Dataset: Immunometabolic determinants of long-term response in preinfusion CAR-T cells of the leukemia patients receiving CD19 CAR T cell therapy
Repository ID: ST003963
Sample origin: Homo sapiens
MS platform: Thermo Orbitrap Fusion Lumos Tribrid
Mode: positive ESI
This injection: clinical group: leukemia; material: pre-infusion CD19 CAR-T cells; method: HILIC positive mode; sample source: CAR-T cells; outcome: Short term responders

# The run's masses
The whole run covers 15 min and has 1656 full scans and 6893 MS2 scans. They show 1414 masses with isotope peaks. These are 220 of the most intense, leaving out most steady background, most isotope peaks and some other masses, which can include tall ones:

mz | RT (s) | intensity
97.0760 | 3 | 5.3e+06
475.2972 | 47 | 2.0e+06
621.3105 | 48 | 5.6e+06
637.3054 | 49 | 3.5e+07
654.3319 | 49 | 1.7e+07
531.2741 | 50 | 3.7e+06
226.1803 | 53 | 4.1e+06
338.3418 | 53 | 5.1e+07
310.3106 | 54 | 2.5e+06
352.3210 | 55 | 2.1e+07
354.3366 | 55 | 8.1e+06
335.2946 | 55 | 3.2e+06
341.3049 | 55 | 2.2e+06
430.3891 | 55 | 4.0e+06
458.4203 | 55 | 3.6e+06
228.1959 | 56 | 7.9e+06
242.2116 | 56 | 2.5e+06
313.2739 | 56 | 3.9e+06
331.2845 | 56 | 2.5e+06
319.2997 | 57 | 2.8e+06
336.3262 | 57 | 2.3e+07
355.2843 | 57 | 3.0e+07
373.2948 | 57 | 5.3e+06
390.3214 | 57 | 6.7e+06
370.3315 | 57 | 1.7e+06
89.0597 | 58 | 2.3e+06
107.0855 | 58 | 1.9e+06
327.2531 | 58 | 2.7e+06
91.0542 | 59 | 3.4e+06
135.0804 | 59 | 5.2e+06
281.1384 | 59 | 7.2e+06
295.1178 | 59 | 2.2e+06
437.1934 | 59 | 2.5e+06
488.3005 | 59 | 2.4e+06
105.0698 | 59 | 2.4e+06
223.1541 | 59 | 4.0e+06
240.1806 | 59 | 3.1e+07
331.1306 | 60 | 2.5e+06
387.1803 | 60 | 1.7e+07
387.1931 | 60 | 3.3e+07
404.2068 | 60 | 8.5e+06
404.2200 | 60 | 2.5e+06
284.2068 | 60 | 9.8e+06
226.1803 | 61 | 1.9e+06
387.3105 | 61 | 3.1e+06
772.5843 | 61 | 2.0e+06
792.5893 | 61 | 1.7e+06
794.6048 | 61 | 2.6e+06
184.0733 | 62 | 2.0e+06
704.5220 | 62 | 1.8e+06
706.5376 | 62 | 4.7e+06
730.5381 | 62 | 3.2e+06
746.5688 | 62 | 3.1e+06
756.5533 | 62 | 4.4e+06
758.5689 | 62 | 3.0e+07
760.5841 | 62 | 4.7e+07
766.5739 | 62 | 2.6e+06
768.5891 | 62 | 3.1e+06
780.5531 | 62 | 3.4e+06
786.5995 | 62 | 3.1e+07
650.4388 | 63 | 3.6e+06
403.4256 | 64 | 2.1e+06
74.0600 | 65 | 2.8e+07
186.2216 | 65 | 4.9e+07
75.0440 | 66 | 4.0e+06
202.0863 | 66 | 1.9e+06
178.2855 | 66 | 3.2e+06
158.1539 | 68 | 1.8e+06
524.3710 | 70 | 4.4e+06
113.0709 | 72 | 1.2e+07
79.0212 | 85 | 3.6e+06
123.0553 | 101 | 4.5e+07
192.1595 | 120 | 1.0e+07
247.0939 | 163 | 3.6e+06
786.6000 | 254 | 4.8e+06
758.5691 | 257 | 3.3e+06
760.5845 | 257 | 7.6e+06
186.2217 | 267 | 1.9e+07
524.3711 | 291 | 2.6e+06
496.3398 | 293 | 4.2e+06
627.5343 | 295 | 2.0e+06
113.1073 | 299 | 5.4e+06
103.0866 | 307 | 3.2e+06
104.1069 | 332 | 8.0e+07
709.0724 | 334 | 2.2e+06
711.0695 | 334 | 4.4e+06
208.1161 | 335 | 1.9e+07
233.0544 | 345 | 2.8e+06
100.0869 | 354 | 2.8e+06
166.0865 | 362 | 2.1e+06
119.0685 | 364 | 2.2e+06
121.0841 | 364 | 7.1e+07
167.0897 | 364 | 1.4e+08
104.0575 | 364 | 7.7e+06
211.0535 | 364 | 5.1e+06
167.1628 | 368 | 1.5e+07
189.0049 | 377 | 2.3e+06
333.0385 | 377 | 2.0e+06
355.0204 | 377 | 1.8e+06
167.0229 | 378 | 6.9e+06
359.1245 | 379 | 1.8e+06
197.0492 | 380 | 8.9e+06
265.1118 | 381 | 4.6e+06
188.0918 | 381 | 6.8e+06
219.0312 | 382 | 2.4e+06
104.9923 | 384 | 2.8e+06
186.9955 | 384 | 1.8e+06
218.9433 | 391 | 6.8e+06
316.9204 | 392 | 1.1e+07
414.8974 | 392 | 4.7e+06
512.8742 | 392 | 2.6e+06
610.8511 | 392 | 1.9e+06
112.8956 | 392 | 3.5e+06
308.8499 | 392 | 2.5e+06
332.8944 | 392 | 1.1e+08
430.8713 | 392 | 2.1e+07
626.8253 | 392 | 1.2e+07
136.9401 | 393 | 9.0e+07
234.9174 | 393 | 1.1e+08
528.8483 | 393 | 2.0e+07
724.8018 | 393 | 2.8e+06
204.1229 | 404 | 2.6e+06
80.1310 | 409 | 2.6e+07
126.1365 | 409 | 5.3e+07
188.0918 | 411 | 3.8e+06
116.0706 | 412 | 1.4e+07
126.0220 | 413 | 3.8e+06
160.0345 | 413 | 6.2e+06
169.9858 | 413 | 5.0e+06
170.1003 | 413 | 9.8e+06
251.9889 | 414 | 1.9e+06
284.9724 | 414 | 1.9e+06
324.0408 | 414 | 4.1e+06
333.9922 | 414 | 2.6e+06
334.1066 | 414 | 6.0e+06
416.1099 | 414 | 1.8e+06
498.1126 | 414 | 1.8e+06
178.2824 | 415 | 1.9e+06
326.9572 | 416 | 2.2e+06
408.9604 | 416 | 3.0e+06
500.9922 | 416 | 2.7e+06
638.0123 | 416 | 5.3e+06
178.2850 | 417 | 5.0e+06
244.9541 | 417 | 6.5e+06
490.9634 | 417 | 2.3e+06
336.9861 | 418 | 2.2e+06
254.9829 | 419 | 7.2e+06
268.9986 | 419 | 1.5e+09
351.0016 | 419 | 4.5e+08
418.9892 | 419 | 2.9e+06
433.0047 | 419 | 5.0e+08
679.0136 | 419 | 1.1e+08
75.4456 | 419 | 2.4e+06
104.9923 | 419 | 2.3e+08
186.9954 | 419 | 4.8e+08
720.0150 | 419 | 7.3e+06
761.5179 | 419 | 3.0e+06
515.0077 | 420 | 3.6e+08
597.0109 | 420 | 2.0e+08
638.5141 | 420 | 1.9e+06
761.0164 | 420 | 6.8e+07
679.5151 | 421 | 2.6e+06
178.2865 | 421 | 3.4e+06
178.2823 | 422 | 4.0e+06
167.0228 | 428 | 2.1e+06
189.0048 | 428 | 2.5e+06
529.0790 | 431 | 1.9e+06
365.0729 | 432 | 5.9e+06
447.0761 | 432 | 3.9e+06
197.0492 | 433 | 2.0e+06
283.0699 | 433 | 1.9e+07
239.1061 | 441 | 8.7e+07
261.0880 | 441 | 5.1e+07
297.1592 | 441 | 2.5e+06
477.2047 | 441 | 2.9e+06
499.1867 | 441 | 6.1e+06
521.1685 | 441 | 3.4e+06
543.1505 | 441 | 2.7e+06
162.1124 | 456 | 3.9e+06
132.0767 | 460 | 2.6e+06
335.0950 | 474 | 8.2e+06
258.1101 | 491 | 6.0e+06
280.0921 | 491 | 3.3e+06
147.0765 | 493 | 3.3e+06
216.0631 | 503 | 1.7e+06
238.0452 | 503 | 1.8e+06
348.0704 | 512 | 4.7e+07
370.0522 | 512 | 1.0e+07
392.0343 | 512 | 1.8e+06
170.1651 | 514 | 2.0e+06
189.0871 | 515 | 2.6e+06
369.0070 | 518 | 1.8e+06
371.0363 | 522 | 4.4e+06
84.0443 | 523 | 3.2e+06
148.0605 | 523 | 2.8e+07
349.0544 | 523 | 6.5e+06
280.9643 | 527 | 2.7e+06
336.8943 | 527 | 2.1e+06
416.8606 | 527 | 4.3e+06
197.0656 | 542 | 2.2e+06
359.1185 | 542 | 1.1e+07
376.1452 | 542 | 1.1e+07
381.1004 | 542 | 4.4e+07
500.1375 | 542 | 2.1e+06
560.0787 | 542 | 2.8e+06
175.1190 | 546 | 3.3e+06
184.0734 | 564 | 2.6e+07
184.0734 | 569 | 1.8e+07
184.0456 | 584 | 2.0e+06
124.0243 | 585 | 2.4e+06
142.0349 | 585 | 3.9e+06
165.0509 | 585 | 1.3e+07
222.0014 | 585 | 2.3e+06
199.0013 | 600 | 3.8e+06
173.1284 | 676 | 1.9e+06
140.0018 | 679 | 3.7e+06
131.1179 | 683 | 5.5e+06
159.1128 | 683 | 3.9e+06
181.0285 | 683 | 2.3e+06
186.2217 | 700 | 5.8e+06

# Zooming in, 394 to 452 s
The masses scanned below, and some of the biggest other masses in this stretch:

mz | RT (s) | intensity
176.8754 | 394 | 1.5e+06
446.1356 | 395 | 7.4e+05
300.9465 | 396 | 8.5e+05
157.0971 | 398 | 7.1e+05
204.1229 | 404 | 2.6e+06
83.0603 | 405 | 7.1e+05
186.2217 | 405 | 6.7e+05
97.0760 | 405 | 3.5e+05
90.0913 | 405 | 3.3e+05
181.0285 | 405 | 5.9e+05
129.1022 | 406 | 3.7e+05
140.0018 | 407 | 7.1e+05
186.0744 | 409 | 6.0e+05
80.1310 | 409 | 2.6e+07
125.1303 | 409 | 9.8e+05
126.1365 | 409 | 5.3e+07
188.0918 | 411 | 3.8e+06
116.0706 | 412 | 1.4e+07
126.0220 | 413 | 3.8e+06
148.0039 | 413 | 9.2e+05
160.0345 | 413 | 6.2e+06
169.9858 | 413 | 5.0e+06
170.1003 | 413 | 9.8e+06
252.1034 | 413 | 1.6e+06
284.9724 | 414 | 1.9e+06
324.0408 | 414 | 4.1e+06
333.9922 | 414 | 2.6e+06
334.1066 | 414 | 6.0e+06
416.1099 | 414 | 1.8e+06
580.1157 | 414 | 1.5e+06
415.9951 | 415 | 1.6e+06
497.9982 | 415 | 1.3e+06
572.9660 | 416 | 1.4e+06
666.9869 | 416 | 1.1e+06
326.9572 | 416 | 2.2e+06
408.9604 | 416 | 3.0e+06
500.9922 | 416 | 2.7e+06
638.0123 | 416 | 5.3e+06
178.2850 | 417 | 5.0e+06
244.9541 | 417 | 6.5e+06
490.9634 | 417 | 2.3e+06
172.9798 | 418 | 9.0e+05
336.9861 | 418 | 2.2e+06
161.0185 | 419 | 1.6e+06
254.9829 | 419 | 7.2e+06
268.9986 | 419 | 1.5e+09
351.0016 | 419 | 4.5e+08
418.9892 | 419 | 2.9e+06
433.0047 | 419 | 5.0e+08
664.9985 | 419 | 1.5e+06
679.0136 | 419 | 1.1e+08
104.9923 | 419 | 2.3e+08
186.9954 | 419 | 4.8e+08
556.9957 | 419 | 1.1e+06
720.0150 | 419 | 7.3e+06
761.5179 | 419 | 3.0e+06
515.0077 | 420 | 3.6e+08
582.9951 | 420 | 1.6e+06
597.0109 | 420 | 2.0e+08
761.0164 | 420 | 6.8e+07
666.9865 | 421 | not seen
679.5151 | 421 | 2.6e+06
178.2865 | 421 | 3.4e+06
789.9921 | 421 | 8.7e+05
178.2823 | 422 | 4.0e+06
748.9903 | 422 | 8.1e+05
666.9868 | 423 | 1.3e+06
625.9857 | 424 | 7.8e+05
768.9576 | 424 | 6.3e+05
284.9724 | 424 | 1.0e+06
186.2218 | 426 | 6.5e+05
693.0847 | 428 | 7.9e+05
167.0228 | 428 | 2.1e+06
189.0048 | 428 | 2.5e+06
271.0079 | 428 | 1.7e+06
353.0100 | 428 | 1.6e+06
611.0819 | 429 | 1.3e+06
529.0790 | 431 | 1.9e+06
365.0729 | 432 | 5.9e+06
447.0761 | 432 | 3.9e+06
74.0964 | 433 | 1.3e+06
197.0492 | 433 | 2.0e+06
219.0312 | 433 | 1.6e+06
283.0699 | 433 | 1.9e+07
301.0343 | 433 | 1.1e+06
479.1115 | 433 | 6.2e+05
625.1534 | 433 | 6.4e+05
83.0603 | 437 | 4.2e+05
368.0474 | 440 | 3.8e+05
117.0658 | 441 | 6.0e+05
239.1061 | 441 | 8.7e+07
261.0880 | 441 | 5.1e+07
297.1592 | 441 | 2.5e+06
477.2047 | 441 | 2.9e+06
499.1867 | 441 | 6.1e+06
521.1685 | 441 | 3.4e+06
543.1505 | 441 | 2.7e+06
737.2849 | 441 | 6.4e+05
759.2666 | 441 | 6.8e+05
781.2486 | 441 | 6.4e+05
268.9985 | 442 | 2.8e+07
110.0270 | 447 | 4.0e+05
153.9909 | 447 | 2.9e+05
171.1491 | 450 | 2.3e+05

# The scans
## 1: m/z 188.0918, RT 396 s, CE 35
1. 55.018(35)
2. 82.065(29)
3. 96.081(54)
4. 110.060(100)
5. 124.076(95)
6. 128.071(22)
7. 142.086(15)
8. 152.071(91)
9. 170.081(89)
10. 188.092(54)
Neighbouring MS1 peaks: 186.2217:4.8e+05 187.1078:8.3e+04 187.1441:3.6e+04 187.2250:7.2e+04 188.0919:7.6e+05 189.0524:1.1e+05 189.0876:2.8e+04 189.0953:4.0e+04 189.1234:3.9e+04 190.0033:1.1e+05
C8H14NO4+; most likely C8H13NO4 as [M+H]+. No structure assigned.
Ranked candidates for C8H13NO4 [M+H]+: N=C(CCCC(=O)O)CCC(=O)O (in silico) (0.11); not listed (0.89)
Peaks: 55.018 C3H3O+; 82.065 C5H8N+; 96.081 C6H10N+; 110.060 C6H8NO+; 124.076 C7H10NO+; 128.071 C6H10NO2+; 142.086 C7H12NO2+; 152.071 C8H10NO2+; 170.081 C8H12NO3+; 188.092 C8H14NO4+ precursor

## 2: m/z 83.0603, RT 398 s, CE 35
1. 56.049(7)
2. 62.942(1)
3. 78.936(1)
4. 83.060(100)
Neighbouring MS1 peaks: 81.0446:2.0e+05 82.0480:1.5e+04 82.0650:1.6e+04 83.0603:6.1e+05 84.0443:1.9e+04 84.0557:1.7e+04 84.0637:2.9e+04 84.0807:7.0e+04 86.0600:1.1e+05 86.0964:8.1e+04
C4H7N2+; most likely C4H6N2 as [M+H]+. No structure assigned.
Ranked candidates for C4H6N2 [M+H]+: Fomepizole, Cc1cn[nH]c1 (0.41); 1-Methylimidazole, Cn1ccnc1 (0.10); 4-methylimidazole, Cc1cnc[nH]1 (0.04); not listed (0.45)
Peaks: 56.049 C3H6N+; 83.060 C4H7N2+ precursor

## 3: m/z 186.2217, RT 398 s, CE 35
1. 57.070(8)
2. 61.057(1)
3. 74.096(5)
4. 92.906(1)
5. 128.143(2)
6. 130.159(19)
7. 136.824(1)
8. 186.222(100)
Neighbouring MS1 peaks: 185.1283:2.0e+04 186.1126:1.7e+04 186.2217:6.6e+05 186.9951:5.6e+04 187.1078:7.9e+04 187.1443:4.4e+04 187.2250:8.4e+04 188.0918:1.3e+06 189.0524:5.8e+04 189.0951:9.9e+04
The ion is C12H28N+.
Peaks: 57.070 C4H9+; 74.096 C4H12N+; 128.143 C8H18N+; 130.159 C8H20N+; 186.222 C12H28N+ precursor

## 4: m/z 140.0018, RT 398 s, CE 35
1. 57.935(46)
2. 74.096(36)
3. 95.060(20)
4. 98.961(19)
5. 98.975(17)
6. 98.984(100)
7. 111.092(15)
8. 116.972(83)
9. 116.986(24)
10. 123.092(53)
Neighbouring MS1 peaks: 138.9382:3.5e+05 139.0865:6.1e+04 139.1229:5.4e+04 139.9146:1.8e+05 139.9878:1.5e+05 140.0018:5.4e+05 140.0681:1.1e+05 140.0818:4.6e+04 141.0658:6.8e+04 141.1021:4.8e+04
Reads as inorganic or metal-containing ion. A better scan would help confirm this. The spectrum may be mixed.

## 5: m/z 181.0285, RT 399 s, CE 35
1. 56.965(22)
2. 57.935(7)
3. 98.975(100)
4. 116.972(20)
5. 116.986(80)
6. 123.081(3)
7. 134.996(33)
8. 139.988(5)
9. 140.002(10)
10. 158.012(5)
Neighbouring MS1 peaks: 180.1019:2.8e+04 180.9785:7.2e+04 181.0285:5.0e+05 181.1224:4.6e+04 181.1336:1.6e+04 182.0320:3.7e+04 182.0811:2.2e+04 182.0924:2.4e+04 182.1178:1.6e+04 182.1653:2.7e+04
Reads as inorganic or metal-containing ion.

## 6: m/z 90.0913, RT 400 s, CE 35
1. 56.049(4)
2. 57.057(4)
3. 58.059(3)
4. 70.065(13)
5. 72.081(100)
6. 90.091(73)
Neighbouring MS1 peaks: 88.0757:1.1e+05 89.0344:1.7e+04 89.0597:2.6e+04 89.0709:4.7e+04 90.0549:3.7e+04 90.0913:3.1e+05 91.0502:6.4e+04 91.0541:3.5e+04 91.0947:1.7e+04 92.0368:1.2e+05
[M+H]+ of C4H11NO; a weak lead is Dimethylethanolamine, CN(C)CCO or something close to it.
Ranked candidates for C4H11NO [M+H]+: Dimethylethanolamine, CN(C)CCO (0.45); not listed (0.55)
Peaks: 72.081 C4H10N+; 90.091 C4H12NO+ precursor

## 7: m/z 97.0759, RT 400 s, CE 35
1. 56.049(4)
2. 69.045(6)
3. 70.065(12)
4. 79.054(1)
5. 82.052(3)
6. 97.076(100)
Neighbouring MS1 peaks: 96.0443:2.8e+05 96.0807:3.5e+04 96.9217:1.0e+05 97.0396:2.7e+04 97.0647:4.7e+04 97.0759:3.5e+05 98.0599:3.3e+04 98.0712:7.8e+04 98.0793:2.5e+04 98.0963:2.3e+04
The ion is C5H9N2+.
Peaks: 56.049 C3H6N+; 69.045 C3H5N2+; 70.065 C4H8N+; 97.076 C5H9N2+ precursor

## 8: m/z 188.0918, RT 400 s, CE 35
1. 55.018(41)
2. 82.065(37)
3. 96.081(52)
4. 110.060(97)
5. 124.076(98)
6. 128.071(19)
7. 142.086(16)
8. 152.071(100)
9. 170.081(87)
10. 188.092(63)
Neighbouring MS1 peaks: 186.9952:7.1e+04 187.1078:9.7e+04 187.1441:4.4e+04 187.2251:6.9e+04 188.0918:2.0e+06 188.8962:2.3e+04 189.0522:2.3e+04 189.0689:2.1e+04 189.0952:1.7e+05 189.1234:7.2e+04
C8H14NO4+; most likely C8H13NO4 as [M+H]+. No structure assigned.
Ranked candidates for C8H13NO4 [M+H]+: N=C(CCCC(=O)O)CCC(=O)O (in silico) (0.11); not listed (0.89)
Peaks: 55.018 C3H3O+; 82.065 C5H8N+; 96.081 C6H10N+; 110.060 C6H8NO+; 124.076 C7H10NO+; 128.071 C6H10NO2+; 142.086 C7H12NO2+; 152.071 C8H10NO2+; 170.081 C8H12NO3+; 188.092 C8H14NO4+ precursor

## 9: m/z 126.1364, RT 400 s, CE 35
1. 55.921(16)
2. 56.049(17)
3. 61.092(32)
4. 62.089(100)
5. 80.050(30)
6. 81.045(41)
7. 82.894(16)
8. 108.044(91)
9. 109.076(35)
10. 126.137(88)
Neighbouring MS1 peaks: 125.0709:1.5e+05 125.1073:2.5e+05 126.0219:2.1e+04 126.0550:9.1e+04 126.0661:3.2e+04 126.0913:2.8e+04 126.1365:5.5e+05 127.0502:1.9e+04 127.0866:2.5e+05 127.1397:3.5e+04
Formula: undetermined. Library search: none.

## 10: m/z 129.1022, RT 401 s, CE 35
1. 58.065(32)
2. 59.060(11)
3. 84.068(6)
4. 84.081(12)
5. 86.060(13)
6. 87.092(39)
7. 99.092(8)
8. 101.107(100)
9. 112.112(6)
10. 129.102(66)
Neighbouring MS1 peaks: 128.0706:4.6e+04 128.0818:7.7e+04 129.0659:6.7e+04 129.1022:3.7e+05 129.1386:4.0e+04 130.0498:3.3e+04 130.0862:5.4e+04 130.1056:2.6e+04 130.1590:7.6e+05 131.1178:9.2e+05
C6H13N2O+; most likely C6H12N2O as [M+H]+. No structure assigned.
Ranked candidates for C6H12N2O [M+H]+: 4-methylpiperazine-1-carbaldehyde, CN1CCN(C=O)CC1 (0.35); 1-Acetylpiperazine, CC(=O)N1CCNCC1 (0.04); not listed (0.61)
Peaks: 58.065 C3H8N+; 59.060 C2H7N2+; 84.081 C5H10N+; 86.060 C4H8NO+; 87.092 C4H11N2+; 99.092 C5H11N2+; 101.107 C5H13N2+; 129.102 C6H13N2O+ precursor

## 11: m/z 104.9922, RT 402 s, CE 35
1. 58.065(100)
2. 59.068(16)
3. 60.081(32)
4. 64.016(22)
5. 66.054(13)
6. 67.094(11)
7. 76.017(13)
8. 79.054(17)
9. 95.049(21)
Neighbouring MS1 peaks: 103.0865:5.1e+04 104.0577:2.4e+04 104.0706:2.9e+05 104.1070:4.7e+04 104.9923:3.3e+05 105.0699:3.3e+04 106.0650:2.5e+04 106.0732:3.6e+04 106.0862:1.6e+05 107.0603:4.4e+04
Formula: undetermined. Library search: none.

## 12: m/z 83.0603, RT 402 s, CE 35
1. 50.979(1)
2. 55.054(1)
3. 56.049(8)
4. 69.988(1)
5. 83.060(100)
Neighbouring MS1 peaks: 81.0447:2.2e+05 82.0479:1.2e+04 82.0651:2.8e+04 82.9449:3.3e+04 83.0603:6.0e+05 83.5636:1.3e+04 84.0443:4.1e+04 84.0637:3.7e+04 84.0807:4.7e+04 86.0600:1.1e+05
The ion is C4H7N2+. May be an in-source fragment.
Peaks: 56.049 C3H6N+; 83.060 C4H7N2+ precursor

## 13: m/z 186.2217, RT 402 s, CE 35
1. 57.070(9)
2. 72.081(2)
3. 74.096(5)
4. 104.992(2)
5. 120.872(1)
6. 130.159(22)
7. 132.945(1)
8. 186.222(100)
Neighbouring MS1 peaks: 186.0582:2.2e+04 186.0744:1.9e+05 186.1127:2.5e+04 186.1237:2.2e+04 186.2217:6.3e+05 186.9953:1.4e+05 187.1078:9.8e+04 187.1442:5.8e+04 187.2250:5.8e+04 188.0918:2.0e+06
The ion is C12H28N+. Likely class: Organonitrogen compounds.
Peaks: 57.070 C4H9+; 72.081 C4H10N+; 74.096 C4H12N+; 130.159 C8H20N+; 186.222 C12H28N+ precursor

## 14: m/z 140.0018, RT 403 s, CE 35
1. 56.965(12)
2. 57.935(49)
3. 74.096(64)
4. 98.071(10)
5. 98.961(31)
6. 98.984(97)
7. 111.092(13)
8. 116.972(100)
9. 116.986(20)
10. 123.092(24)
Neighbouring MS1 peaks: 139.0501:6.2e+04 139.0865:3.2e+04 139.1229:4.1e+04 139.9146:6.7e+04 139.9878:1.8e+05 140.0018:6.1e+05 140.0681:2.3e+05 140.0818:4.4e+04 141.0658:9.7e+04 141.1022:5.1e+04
Reads as inorganic or metal-containing ion.

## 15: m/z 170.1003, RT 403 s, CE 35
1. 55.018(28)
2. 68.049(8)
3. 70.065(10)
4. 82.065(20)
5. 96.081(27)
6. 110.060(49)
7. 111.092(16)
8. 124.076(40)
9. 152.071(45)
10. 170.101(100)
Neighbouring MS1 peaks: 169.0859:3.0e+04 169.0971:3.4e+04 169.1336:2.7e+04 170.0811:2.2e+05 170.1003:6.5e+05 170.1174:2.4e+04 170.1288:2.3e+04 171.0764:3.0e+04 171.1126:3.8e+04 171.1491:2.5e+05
By mass alone: 96.081 C6H10N+, 82.065 C5H8N+, 70.065 C4H8N+, 68.049 C4H6N+. Formula: undetermined. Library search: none.

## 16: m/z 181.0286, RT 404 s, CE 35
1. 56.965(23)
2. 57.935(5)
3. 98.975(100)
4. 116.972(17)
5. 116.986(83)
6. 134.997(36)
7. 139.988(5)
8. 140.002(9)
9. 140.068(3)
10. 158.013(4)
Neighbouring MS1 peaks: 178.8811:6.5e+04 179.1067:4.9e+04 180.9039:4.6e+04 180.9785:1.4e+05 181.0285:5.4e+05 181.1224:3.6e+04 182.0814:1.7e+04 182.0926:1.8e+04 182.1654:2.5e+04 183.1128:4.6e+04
Reads as inorganic or metal-containing ion.

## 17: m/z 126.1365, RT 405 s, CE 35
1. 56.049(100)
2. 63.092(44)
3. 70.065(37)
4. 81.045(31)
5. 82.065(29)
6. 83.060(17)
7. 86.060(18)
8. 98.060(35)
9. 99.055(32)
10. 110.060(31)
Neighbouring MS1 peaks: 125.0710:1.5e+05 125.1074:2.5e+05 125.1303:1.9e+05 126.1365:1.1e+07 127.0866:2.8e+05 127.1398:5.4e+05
Formula: undetermined. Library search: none.

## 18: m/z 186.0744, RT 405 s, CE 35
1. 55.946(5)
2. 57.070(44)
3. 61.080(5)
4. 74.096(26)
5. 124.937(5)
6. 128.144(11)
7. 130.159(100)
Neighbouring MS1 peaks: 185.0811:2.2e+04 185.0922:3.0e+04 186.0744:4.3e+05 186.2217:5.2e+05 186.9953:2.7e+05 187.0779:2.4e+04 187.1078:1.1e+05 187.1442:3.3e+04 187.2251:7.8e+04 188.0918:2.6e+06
By mass alone: 74.096 C4H12N+, 57.070 C4H9+. Formula: undetermined. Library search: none. The spectrum may be mixed.

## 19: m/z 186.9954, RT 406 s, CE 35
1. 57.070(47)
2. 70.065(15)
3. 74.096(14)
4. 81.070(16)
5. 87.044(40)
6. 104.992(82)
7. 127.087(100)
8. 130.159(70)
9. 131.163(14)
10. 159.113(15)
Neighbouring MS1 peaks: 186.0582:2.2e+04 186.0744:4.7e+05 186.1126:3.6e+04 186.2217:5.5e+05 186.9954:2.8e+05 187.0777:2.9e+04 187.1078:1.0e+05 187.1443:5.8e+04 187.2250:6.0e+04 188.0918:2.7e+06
Formula: undetermined. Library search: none.

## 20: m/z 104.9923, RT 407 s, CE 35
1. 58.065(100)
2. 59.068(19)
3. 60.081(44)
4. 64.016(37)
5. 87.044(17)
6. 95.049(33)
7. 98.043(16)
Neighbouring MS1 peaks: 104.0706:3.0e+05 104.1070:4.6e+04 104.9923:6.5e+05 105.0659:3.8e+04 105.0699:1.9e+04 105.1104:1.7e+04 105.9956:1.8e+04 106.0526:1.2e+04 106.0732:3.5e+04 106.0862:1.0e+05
Formula: undetermined. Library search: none.

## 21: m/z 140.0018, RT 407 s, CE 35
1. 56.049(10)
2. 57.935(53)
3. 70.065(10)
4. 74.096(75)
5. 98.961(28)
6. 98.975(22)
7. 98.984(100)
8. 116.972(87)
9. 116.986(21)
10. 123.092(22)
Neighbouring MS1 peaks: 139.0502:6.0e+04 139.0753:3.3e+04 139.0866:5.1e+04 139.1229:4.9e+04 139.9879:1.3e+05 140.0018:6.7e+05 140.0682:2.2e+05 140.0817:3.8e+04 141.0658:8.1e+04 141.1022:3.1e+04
Reads as inorganic or metal-containing ion.

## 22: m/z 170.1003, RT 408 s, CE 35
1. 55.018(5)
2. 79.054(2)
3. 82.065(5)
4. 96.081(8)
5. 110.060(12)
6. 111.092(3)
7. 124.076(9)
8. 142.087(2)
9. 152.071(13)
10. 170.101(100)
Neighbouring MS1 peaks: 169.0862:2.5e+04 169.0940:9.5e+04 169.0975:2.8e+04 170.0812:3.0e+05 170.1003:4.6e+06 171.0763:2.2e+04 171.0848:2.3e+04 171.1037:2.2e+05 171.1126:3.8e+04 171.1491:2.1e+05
By mass alone: 96.081 C6H10N+, 82.065 C5H8N+, 79.054 C6H7+. Formula: undetermined. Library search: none.

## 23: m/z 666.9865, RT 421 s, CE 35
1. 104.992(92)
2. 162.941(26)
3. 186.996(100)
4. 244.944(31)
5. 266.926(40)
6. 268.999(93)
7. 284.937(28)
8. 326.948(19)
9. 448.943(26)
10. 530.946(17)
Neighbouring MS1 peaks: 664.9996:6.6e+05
Reads as inorganic or metal-containing ion.

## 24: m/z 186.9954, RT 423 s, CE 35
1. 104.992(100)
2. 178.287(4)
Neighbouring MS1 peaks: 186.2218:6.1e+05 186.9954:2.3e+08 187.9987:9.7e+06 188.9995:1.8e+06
Probably not a sample metabolite as such: salt cluster ion, C4H6O4Na3+. A better scan would help confirm this.

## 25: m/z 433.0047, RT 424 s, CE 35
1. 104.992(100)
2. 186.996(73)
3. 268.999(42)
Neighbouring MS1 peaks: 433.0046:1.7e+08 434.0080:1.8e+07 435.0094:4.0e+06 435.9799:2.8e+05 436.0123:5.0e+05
Probably not a sample metabolite as such: salt cluster ion, C10H15O10Na6+.

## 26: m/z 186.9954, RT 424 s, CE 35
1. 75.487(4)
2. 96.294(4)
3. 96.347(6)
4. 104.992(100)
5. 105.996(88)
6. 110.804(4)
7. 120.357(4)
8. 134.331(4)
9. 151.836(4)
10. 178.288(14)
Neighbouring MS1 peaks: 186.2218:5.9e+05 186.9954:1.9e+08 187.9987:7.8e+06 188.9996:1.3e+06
Probably not a sample metabolite as such: salt cluster ion, C4H6O4Na3+. A better scan would help confirm this.

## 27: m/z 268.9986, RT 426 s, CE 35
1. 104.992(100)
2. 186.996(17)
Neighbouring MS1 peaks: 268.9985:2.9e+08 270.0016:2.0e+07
Probably not a sample metabolite as such: salt cluster ion, C6H9O6Na4+.

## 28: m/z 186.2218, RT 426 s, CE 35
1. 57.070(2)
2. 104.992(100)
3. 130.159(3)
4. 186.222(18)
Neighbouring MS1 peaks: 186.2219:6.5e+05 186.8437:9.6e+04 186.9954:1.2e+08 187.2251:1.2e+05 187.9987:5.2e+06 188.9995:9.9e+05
Best ion formula, uncertain: C12H28N+. Much of the strong signal is not assigned to this ion.

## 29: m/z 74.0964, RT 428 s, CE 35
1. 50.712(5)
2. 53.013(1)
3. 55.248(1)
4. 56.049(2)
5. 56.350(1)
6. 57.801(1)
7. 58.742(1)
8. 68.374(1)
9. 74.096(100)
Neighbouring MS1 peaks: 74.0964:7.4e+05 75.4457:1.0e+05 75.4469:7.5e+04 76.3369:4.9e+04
The ion is C4H12N+. A better scan would help confirm this.

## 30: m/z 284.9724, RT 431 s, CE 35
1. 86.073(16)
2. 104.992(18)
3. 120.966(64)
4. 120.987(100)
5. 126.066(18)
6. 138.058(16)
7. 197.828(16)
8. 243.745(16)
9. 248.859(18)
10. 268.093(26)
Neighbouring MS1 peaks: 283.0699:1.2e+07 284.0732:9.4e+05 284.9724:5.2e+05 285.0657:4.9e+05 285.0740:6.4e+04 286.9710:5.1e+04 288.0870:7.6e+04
Reads as inorganic or metal-containing ion. A better scan would help confirm this. The spectrum may be mixed.

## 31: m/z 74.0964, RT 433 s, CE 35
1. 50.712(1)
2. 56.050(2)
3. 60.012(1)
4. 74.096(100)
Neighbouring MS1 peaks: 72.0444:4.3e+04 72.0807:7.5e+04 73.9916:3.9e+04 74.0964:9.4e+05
Best ion formula, uncertain: C4H12N+. A better scan would help confirm this.

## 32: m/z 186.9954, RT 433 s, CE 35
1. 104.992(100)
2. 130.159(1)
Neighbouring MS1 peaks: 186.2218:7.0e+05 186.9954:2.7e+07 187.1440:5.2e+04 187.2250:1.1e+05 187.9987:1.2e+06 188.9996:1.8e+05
Probably not a sample metabolite as such: salt cluster ion, C4H6O4Na3+. A better scan would help confirm this.

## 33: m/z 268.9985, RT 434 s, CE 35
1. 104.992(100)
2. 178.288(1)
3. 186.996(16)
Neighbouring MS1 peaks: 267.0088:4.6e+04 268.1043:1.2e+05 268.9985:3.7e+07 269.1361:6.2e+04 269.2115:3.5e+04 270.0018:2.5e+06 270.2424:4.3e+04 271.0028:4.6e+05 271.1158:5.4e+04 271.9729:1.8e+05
Probably not a sample metabolite as such: salt cluster ion, C6H9O6Na4+.

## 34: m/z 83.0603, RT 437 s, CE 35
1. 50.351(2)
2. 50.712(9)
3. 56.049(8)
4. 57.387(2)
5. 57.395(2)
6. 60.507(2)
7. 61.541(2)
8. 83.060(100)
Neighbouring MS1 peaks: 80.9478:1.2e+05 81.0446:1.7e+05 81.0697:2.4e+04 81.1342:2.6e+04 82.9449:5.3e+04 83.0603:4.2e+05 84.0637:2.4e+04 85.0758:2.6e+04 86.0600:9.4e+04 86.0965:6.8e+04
The ion is C4H7N2+. A better scan would help confirm this.

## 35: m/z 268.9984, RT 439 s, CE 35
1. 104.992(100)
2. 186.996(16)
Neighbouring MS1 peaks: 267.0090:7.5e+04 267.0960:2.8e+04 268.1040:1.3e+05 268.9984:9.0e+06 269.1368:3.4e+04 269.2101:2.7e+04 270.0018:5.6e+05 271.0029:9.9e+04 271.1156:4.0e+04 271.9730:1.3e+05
Probably not a sample metabolite as such: salt cluster ion, C6H9O6Na4+.

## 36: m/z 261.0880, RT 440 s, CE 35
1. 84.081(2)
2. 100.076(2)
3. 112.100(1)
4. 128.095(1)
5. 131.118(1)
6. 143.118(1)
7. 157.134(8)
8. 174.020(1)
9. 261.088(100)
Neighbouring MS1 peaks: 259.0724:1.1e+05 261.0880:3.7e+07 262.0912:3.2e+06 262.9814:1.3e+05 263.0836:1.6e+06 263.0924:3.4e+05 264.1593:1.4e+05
Likely 4-(2-Hydroxyethyl)-1-piperazineethanesulfonic acid, O=S(=O)(O)CCN1CCN(CCO)CC1 (C8H18N2O4S, [M+Na]+).
Ranked candidates for C8H18N2O4S [M+Na]+: 4-(2-Hydroxyethyl)-1-piperazineethanesulfonic acid, O=S(=O)(O)CCN1CCN(CCO)CC1 (0.88); not listed (0.12)
Peaks: 84.081 C5H10N+; 100.076 C5H10NO+; 131.118 C6H15N2O+ (*N1CCN(CCO)CC1); 143.118 C7H15N2O+ (*CN1CCN(CCO)CC1); 157.134 C8H17N2O+ (*CCN1CCN(CCO)CC1); 174.020 C4H9NNaO3S+; 261.088 C8H18N2NaO4S+ precursor

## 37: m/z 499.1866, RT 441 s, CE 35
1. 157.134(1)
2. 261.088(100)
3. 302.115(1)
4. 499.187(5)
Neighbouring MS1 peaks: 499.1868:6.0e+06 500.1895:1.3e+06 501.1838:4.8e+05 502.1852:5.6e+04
Appears at about the same time as scan 36, and the two masses fit one molecule, C8H18N2O4S, as [M+Na]+ there and [2M+Na]+ here. That would make the ion C16H36N4NaO8S2+.

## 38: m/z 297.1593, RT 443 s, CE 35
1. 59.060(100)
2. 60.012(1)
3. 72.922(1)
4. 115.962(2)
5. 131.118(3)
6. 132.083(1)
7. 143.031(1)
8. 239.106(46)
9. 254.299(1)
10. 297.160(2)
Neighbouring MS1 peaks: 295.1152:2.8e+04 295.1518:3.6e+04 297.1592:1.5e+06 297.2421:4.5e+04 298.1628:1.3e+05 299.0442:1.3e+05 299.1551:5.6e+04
Tentative formulas, best first: C18H21N2O2+ 0.75. The first would be C18H20N2O2 as [M+H]+. Assuming C18H21N2O2+: fragments: 239.106 C16H15O2+, 59.060 C2H7N2+. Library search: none.

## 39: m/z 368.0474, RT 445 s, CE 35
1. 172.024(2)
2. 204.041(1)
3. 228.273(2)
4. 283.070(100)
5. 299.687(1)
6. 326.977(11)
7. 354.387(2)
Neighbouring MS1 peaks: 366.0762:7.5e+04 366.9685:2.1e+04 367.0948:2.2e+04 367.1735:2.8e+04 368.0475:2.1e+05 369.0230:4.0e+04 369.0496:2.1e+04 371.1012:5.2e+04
Formula: undetermined. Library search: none.

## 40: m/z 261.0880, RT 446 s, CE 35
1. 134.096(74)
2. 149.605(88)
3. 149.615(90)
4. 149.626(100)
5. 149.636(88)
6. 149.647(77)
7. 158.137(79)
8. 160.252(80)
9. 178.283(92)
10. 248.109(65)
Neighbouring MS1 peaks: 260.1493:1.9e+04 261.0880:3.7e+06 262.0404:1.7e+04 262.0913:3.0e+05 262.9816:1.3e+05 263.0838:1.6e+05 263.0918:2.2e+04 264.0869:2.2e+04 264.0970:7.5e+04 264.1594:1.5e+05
Best ion formula, uncertain: C8H18N2NaO4S+. Another ion of the same compound would help confirm this. Much of the strong signal is not assigned to this ion.

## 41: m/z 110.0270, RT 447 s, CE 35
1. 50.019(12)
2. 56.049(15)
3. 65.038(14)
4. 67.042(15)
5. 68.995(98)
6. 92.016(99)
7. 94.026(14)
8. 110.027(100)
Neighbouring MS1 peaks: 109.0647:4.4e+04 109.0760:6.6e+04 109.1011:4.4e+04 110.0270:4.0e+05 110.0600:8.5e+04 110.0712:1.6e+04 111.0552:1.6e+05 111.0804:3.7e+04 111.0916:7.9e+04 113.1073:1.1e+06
[M+H]+ of C2H7NO2S; probably Hypotaurine, NCCS(=O)O or a near isomer.

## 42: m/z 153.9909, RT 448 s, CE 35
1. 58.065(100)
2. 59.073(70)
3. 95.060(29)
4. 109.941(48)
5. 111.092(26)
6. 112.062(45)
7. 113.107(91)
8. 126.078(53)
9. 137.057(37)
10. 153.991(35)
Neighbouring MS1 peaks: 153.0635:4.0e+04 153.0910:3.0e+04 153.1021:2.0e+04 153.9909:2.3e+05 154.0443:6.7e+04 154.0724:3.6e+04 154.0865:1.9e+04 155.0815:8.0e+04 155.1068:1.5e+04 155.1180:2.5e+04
Elutes with scan 41, and the two masses fit one molecule, C2H7NO2S, as [M+H]+ there and [M+2Na-H]+ here. From this scan alone: Formula: undetermined. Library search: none.

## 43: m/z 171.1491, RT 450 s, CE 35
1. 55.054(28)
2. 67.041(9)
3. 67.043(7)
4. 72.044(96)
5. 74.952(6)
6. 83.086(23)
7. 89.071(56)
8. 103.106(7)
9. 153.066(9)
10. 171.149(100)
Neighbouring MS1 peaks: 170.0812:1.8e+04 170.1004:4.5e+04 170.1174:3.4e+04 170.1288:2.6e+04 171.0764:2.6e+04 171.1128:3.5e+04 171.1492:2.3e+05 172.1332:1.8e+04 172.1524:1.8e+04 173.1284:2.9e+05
C9H19N2O+; most likely C9H18N2O as [M+H]+. No structure assigned.
Ranked candidates for C9H18N2O [M+H]+: 3-Cyclohexyl-1,1-dimethylurea, CN(C)C(=O)NC1CCCCC1 (0.14); not listed (0.86)
Peaks: 55.054 C4H7+; 72.044 C3H6NO+; 83.086 C6H11+; 89.071 C3H9N2O+; 171.149 C9H19N2O+ precursor

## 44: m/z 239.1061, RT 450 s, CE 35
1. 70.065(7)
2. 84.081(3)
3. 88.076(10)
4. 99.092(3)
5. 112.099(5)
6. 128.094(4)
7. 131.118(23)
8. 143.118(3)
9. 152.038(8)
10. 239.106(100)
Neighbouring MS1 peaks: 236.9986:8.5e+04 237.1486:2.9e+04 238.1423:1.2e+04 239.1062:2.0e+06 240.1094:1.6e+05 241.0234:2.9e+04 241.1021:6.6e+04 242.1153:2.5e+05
Comes out with scan 36, and the two masses fit one molecule, C8H18N2O4S, as [M+Na]+ there and [M+H]+ here. 4-(2-Hydroxyethyl)-1-piperazineethanesulfonic acid, C8H18N2O4S, [M+H]+, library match (level 2). SMILES O=S(=O)(O)CCN1CCN(CCO)CC1. (Organoheterocyclic compounds > Diazinanes).
Peaks: 70.065 C4H8N+; 84.081 C5H10N+; 88.076 C4H10NO+; 99.092 C5H11N2+; 131.118 C6H15N2O+ (*N1CCN(CCO)CC1); 143.118 C7H15N2O+ (*CN1CCN(CCO)CC1); 152.038 C4H10NO3S+; 239.106 C8H19N2O4S+ precursor

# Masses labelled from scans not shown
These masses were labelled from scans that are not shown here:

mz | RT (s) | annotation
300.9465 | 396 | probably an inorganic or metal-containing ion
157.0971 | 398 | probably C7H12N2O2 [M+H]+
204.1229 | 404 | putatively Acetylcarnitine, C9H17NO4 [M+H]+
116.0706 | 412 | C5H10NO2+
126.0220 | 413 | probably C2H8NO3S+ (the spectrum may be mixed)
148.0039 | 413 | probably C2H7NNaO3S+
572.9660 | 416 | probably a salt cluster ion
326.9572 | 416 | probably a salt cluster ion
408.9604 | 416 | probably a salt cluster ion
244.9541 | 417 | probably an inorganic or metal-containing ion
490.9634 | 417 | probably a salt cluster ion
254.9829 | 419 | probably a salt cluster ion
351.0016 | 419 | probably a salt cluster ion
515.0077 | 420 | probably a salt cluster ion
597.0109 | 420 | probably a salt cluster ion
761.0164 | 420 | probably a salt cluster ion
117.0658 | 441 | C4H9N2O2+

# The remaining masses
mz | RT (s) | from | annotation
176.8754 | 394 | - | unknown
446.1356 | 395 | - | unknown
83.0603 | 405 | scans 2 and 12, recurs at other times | probably C4H6N2 [M+H]+ (perhaps background, or a peak's tail)
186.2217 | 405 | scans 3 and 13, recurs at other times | C12H28N+ (perhaps background, or a peak's tail)
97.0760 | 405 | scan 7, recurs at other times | C5H9N2+ (perhaps background, or a peak's tail)
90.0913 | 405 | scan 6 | tentatively Dimethylethanolamine or an isomer, C4H11NO [M+H]+
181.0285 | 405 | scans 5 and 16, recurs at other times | probably an inorganic or metal-containing ion (perhaps background, or a peak's tail)
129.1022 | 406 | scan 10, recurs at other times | probably C6H12N2O [M+H]+ (perhaps background, or a peak's tail)
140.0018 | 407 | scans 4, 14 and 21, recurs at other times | probably an inorganic or metal-containing ion (perhaps background, or a peak's tail)
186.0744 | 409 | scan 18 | unknown
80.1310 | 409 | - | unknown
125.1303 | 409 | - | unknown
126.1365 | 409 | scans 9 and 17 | unknown
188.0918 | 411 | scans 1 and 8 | probably C8H13NO4 [M+H]+
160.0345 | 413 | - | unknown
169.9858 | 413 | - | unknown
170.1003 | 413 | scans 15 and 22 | unknown
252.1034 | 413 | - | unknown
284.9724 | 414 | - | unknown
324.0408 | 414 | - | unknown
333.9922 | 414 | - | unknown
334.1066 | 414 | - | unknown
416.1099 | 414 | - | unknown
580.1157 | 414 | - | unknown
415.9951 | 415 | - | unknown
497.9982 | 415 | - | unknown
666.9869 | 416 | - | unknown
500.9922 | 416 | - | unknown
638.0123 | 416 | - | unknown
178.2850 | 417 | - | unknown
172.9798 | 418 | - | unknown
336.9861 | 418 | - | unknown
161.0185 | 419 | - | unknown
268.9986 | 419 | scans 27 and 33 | probably a salt cluster ion
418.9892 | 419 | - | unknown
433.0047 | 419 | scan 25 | probably a salt cluster ion
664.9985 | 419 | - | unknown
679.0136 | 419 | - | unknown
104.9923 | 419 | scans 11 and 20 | unknown
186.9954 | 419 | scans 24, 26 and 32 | probably a salt cluster ion
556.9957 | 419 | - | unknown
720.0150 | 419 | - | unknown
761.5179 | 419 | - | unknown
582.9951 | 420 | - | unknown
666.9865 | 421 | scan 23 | probably an inorganic or metal-containing ion (not in the survey scan, so doubtful)
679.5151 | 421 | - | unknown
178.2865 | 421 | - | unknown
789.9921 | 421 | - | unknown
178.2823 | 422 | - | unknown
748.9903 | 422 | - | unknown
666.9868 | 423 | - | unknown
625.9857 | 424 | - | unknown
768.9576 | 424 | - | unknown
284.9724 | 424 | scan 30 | probably an inorganic or metal-containing ion
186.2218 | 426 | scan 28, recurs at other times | tentatively C12H28N+ (the spectrum may be mixed) (perhaps background, or a peak's tail)
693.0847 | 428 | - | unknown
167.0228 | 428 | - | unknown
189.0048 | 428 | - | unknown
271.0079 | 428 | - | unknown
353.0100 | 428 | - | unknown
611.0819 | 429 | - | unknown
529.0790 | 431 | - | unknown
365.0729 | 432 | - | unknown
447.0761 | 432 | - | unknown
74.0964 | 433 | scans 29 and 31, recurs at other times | probably C4H12N+ (perhaps background, or a peak's tail)
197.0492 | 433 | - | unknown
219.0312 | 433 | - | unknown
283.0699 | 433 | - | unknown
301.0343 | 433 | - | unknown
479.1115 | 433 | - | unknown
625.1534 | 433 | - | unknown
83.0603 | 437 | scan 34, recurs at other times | probably C4H7N2+ (perhaps background, or a peak's tail)
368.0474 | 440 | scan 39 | unknown
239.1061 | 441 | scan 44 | putatively 4-(2-Hydroxyethyl)-1-piperazineethanesulfonic acid, C8H18N2O4S [M+H]+, usually a lab contaminant
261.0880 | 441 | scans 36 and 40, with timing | probably [M+Na]+ of the molecule that gives 239.1061 (C8H18N2O4S), usually a lab contaminant
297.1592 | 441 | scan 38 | unknown
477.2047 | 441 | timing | probably [2M+H]+ of the molecule that gives 239.1061 (C8H18N2O4S), usually a lab contaminant
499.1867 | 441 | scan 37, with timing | probably [2M+Na]+ of the molecule that gives 239.1061 (C8H18N2O4S), usually a lab contaminant
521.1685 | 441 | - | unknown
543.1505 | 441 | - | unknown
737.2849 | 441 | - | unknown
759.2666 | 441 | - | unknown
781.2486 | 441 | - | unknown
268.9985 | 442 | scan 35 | probably a salt cluster ion
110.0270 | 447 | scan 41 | likely Hypotaurine or an isomer, C2H7NO2S [M+H]+
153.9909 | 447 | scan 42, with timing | probably [M+2Na-H]+ of the molecule that gives 110.0270 (likely Hypotaurine or an isomer)
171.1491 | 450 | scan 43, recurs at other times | probably C9H18N2O [M+H]+ (perhaps background, or a peak's tail)

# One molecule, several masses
- At 441 s, 4 masses probably come from one molecule, putatively 4-(2-Hydroxyethyl)-1-piperazineethanesulfonic acid (C8H18N2O4S), usually a lab contaminant: 239.1061 [M+H]+, 261.0880 [M+Na]+, 477.2047 [2M+H]+ and 499.1867 [2M+Na]+.
- At 447 s, 2 masses probably come from one molecule, likely Hypotaurine or an isomer (C2H7NO2S): 110.0270 [M+H]+ and 153.9909 [M+2Na-H]+.